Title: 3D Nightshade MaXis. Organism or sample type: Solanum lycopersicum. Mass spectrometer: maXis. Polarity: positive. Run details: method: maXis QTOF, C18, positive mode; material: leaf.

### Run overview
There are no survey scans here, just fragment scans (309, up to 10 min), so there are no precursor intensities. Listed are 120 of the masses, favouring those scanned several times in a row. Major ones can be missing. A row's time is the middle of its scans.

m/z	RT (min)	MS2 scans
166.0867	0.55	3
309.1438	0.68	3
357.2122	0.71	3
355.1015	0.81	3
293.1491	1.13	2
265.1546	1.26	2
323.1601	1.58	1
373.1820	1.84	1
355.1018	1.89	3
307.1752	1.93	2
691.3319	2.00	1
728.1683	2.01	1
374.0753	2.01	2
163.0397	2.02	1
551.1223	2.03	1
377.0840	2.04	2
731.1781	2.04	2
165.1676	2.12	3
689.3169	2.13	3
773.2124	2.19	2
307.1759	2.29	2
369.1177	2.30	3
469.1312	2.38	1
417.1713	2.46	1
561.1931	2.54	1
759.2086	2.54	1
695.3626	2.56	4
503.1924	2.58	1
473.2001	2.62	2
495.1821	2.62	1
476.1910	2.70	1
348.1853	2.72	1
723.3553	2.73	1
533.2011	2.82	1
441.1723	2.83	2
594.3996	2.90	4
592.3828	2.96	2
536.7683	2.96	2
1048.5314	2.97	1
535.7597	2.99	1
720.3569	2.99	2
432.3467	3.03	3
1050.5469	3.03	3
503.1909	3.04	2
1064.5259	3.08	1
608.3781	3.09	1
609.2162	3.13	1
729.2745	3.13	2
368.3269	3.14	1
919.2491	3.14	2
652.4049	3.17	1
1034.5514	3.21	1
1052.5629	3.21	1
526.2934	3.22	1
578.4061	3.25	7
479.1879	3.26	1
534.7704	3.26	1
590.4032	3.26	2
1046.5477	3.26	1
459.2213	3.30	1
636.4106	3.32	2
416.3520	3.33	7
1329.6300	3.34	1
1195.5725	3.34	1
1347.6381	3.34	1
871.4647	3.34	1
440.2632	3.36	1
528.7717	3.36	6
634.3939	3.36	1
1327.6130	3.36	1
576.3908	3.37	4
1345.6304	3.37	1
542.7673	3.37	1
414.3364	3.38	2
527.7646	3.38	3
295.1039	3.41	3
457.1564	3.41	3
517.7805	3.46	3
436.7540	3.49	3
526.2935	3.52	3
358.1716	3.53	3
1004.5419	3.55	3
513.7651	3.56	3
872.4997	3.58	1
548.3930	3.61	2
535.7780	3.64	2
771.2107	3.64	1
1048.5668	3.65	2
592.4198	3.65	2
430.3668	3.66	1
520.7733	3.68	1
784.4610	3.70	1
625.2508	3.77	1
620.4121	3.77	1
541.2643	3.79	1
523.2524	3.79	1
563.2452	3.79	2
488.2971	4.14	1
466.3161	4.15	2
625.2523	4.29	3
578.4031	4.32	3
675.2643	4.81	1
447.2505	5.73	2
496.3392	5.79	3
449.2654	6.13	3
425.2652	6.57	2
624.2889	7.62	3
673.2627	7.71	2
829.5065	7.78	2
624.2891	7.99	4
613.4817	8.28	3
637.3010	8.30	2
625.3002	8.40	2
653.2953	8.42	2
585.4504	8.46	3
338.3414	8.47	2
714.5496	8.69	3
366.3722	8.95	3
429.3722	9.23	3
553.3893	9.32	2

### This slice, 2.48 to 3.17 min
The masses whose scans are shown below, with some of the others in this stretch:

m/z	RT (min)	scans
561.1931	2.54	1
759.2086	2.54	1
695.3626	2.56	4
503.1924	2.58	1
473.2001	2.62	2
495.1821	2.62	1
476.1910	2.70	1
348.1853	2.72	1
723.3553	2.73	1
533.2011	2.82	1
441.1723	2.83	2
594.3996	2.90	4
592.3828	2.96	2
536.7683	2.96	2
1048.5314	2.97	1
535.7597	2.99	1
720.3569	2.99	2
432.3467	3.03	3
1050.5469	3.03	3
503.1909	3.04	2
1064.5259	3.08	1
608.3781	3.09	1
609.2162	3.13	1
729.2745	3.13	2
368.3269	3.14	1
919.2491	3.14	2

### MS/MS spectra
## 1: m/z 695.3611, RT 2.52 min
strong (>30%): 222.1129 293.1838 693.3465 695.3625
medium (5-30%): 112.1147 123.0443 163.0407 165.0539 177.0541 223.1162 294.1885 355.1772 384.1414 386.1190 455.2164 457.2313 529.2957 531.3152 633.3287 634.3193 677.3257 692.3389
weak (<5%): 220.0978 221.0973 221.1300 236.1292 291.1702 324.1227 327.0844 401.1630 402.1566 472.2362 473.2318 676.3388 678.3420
Fragments: 222.1129 C12H16NO3+, 177.0541 C10H9O3+. C37H51N4O9+; most likely C37H50N4O9 as [M+H]+. No structure assigned. Estimated probability 0.91.
Structure candidates for C37H50N4O9 [M+H]+, most likely first: O=C(CCc1ccc(O)c(O)c1)NCCCNCCCCN(CCCNC(=O)CCc1ccc(O)c(O)c1)C(=O)CCc1ccc(O)c(O)c1 (in silico), p=18%; NCCCN(CCCCN(CCCNC(=O)CCc1ccc(O)c(O)c1)C(=O)CCc1ccc(O)c(O)c1)C(=O)CCc1ccc(O)c(O)c1, p=17%; NCCCNCCCCNCCC(C(=O)CCc1ccc(O)c(O)c1)N(C(=O)CCc1ccc(O)c(O)c1)C(=O)CCc1ccc(O)c(O)c1, p=5%; other, p=60%

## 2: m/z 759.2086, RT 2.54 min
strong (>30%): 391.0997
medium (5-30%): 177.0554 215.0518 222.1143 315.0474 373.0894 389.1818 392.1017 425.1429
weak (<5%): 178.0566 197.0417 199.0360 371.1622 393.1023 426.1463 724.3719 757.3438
Assigned product ions: 425.1429 C18H26NaO10+, 391.0997 C17H20NaO9+, 177.0554 C10H9O3+. The ion is C34H40NaO18+. Estimated probability 0.97.

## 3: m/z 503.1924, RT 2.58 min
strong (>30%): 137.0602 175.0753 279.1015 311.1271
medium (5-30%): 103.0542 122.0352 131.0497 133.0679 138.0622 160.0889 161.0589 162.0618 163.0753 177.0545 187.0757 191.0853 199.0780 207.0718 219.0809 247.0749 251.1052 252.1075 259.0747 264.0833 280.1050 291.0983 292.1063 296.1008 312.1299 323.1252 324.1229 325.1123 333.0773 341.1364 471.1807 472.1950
Assigned ions: 311.1271 C19H19O4+, 279.1015 C18H15O3+, 187.0757 C12H11O2+, 175.0753 C11H11O2+, 163.0753 C10H11O2+, 137.0602 C8H9O2+. [M+H-H2O]+ of C26H32O11; a weak lead is Dehydrodiconiferyl alcohol 4-O-beta-D-glucopyranoside, COc1cc(C2Oc3c(OC)cc(C=CCO)cc3C2CO)ccc1OC1OC(CO)C(O)C(O)C1O or something close to it. Estimated probability 0.62. Class: 2-arylbenzofuran flavonoids.

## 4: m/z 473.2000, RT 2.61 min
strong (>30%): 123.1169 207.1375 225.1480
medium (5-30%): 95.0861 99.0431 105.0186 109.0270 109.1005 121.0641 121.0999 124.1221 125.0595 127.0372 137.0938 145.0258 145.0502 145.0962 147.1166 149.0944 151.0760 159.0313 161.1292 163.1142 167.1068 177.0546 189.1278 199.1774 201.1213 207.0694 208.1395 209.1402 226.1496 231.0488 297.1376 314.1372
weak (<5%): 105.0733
Peaks explained: 225.1480 C13H21O3+, 207.1375 C13H19O2+, 189.1278 C13H17O+, 177.0546 C10H9O3+, 125.0595 C7H9O2+, 123.1169 C9H15+. C22H33O11+; most likely C22H32O11 as [M+H]+. No structure assigned. Estimated probability 0.91.

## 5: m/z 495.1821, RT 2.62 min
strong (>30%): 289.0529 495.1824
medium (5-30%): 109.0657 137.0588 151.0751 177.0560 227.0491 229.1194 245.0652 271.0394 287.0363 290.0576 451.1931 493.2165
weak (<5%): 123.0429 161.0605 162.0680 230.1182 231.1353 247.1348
Elutes with scan 4, and together they fit one molecule, C22H32O11, as [M+H]+ there and [M+Na]+ here. The ion is then C22H32NaO11+.

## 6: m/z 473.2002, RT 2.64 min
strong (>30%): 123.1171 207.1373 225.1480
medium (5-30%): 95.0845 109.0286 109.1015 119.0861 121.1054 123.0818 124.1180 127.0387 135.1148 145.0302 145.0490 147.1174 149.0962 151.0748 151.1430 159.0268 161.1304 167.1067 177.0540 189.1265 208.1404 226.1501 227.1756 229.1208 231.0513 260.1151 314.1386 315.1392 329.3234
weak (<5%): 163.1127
C22H33O11+; most likely C22H32O11 as [M+H]+. No structure assigned. Another ion of the same compound would help confirm this. Estimated probability 0.86.

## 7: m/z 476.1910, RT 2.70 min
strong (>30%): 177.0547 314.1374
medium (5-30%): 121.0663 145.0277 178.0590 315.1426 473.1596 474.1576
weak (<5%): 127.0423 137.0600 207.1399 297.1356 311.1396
Fragments: 177.0547 C10H9O3+, 145.0277 C9H5O2+, 137.0600 C8H9O2+. The ion is C24H30NO9+. Estimated probability 1.00. Class: Organooxygen compounds.

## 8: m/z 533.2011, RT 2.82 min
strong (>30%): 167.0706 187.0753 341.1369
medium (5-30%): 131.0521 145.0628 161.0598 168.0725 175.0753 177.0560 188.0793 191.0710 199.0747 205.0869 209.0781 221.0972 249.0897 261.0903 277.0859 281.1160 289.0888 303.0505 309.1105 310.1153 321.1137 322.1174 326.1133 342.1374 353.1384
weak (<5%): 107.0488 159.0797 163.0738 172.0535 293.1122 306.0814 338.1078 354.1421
Assigned ions: 187.0753 C12H11O2+, 167.0706 C9H11O3+. The ion is C27H33O11+. Estimated probability 1.00.

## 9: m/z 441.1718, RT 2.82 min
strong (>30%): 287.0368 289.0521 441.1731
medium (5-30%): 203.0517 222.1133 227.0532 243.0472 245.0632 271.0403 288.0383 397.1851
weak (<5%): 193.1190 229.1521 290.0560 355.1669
C19H30NaO10+; most likely C19H30O10 as [M+Na]+. No structure assigned. This scan alone may not settle the call. Estimated probability 0.93.
Structure candidates for C19H30O10 [M+Na]+, most likely first: CC(C)C1=CC(OC2OC(COC(=O)CC(=O)O)C(O)C(O)C2O)C(C)(O)CC1, p=15%; C=CC(C)(O)CCC=C(C)COC1OC(COC(=O)CC(=O)O)C(O)C(O)C1O (in silico), p=4%; other, p=81%

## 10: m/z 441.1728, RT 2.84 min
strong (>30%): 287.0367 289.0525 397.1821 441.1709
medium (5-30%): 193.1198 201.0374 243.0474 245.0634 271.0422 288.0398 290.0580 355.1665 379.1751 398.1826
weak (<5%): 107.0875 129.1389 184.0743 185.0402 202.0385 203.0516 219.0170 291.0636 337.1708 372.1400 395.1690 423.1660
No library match. No confident formula.

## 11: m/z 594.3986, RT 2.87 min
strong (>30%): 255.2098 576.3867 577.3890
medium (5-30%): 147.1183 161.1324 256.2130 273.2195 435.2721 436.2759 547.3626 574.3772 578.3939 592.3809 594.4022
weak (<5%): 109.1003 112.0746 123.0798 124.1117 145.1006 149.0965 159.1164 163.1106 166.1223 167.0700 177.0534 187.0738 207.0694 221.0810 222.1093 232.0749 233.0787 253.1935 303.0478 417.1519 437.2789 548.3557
Ion formula probably C33H56NO8+. This scan alone may not settle the call.

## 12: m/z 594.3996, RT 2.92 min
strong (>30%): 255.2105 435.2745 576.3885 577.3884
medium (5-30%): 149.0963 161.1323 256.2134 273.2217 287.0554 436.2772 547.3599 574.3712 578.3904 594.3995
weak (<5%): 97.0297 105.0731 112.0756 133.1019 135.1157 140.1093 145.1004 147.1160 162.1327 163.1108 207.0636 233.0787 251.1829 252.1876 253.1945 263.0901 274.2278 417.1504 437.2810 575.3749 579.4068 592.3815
Ion formula probably C33H56NO8+. Estimated probability 0.83. Class: Steroids and steroid derivatives. This scan alone may not settle the call.

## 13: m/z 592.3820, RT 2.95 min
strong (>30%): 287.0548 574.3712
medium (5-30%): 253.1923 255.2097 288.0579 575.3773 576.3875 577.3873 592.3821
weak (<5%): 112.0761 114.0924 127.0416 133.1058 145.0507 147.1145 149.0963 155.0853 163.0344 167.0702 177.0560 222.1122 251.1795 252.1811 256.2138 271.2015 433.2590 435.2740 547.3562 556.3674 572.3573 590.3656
Ion formula probably C33H54NO8+. Estimated probability 0.84. Class: Steroids and steroid derivatives. This scan alone may not settle the call.

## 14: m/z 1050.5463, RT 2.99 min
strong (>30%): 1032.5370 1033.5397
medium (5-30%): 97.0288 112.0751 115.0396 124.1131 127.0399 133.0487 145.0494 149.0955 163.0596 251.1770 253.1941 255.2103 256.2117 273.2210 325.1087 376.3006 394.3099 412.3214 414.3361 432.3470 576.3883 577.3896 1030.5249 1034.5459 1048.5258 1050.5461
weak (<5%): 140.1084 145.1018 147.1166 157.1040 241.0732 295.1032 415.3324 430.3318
Assigned ions: 1032.5370 C50H82NO21+, 394.3099 C27H40NO+, 255.2103 C19H27+, 163.0596 C6H11O5+, 145.0494 C6H9O4+, 112.0751 C6H10NO+. C50H84NO22+; most likely C50H83NO22 as [M+H]+. No structure assigned. Estimated probability 0.78. Class: Steroids and steroid derivatives.
Structure candidates for C50H83NO22 [M+H]+, most likely first: Lycoperoside H, CC1CNC2C(C)C3C(CC4C5CCC6CC(OC7OC(CO)C(OC8OC(CO)C(O)C(OC9OCC(O)C(O)C9O)C8OC8OC(CO)C(O)C(O)C8O)C(O)C7O)CCC6(C)C5CCC43C)OC2(O)C1, p=10%; CC1CNC2(OC3CC4C5CCC6CC(OC7OC(CO)C(OC8OC(CO)C(O)C(OC9OCC(O)C(O)C9O)C8OC8OC(CO)C(O)C(O)C8O)C(O)C7O)CCC6(C)C5CCC4(C)C3C2C)C(O)C1 (in silico), p=8%; CC1CCC2(CC3OC4C5CCC6CC(OC7OC(CO)C(OC8C(CO)OC(O)C(OOC9OC(CO)C(O)C(O)C9O)C8OC8CC(O)C(O)C(O)O8)C(O)C7O)CCC6(C)C5CCC4(C)C3C2C)NC1, p=4%; other, p=78%

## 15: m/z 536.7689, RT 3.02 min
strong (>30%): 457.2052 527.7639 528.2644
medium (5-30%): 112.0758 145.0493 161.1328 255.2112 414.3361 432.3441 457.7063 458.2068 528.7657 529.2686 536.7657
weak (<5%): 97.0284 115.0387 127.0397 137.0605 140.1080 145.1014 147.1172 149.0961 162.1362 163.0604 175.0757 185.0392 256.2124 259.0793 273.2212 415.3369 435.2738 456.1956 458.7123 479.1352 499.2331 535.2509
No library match. No confident formula. Fragments with one fitting formula: 161.1328 C12H17+, 112.0758 C6H10NO+.

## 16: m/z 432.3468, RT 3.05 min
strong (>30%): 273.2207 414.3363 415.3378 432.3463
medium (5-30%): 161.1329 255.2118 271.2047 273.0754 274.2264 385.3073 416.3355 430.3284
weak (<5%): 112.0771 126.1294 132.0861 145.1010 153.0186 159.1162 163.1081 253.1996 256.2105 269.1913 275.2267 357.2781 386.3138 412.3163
C27H46NO3+; most likely C27H45NO3 as [M+H]+. No structure assigned. Estimated probability 0.92. Class: Steroids and steroid derivatives. This scan alone may not settle the call.
Structure candidates for C27H45NO3 [M+H]+, most likely first: CC1CNC2(OC3CC4C5CCC6CC(O)CCC6(C)C5CCC4(C)C3C2C)C(O)C1, p=16%; Peimine, CC1CCC2N(C1)CC1C3CC4C(CC(O)C5CC(O)CCC54C)C3CCC1C2(C)O, p=8%; CC1CNC2C(C)C3C(CC4C5CCC6CC(O)CCC6(C)C5CCC43C)OC2(O)C1, p=8%; CC1CNC2(CC1O)OC1CC3C4CCC5CC(O)CCC5(C)C4CCC3(C)C1C2C, p=4%; other, p=64%

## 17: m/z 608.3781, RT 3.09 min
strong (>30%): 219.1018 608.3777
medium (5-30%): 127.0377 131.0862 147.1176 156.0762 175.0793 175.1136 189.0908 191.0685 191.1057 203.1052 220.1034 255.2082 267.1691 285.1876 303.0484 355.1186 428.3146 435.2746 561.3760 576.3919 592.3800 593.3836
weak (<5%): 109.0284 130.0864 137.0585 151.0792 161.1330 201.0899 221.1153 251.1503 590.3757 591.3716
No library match. No confident formula. Fragments with one fitting formula: 147.1176 C11H15+, 131.0862 C10H11+.

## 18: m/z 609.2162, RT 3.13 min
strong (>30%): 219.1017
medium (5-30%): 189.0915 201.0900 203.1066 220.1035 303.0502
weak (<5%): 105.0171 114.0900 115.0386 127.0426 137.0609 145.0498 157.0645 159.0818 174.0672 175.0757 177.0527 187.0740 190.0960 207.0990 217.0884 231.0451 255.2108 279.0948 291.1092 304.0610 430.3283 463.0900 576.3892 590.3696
Fragment formulas: 303.0502 C15H11O7+, 219.1017 C13H15O3+, 203.1066 C13H15O2+, 189.0915 C12H13O2+. C29H37O14+; most likely C29H36O14 as [M+H]+. No structure assigned. Estimated probability 0.95. Class: Lignan glycosides.
Structure candidates for C29H36O14 [M+H]+, most likely first: COc1cc(C2c3cc(O)c(OC)cc3CC(CO)C2COC2OC(COC(=O)CC(=O)O)C(O)C(O)C2O)ccc1O (in silico), p=11%; other, p=89%

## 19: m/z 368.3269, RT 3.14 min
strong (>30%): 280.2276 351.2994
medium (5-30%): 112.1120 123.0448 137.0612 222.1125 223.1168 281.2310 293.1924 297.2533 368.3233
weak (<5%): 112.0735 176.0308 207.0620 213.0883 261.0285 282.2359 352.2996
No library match. No confident formula. Fragments with one fitting formula: 123.0448 C7H7O2+, 112.1120 C7H14N+.

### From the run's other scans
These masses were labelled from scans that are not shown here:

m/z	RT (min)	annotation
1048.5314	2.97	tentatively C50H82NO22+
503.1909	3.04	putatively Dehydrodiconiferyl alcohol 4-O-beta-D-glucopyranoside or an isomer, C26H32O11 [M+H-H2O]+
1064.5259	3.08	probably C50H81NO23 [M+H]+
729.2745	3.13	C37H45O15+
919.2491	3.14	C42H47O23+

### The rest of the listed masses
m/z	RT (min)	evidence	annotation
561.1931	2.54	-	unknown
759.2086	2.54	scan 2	C34H40NaO18+
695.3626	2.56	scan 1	probably C37H50N4O9 [M+H]+
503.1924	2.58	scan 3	tentatively Dehydrodiconiferyl alcohol 4-O-beta-D-glucopyranoside or an isomer, C26H32O11 [M+H-H2O]+
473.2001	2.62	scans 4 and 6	probably C22H32O11 [M+H]+
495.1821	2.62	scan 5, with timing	probably [M+Na]+ of the molecule that gives 473.2001 (C22H32O11)
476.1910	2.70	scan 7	C24H30NO9+
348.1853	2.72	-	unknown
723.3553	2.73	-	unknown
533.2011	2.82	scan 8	C27H33O11+
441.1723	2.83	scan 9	probably C19H30O10 [M+Na]+
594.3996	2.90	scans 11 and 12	tentatively C33H56NO8+
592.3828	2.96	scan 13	tentatively C33H54NO8+
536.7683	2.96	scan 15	unknown
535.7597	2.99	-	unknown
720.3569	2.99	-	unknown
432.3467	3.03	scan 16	probably C27H45NO3 [M+H]+
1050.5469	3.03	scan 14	probably C50H83NO22 [M+H]+
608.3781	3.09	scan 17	unknown
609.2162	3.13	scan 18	probably C29H36O14 [M+H]+
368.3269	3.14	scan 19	unknown

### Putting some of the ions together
- At 2.62 min, 2 masses probably come from one molecule, C22H32O11: 473.2001 [M+H]+ and 495.1821 [M+Na]+.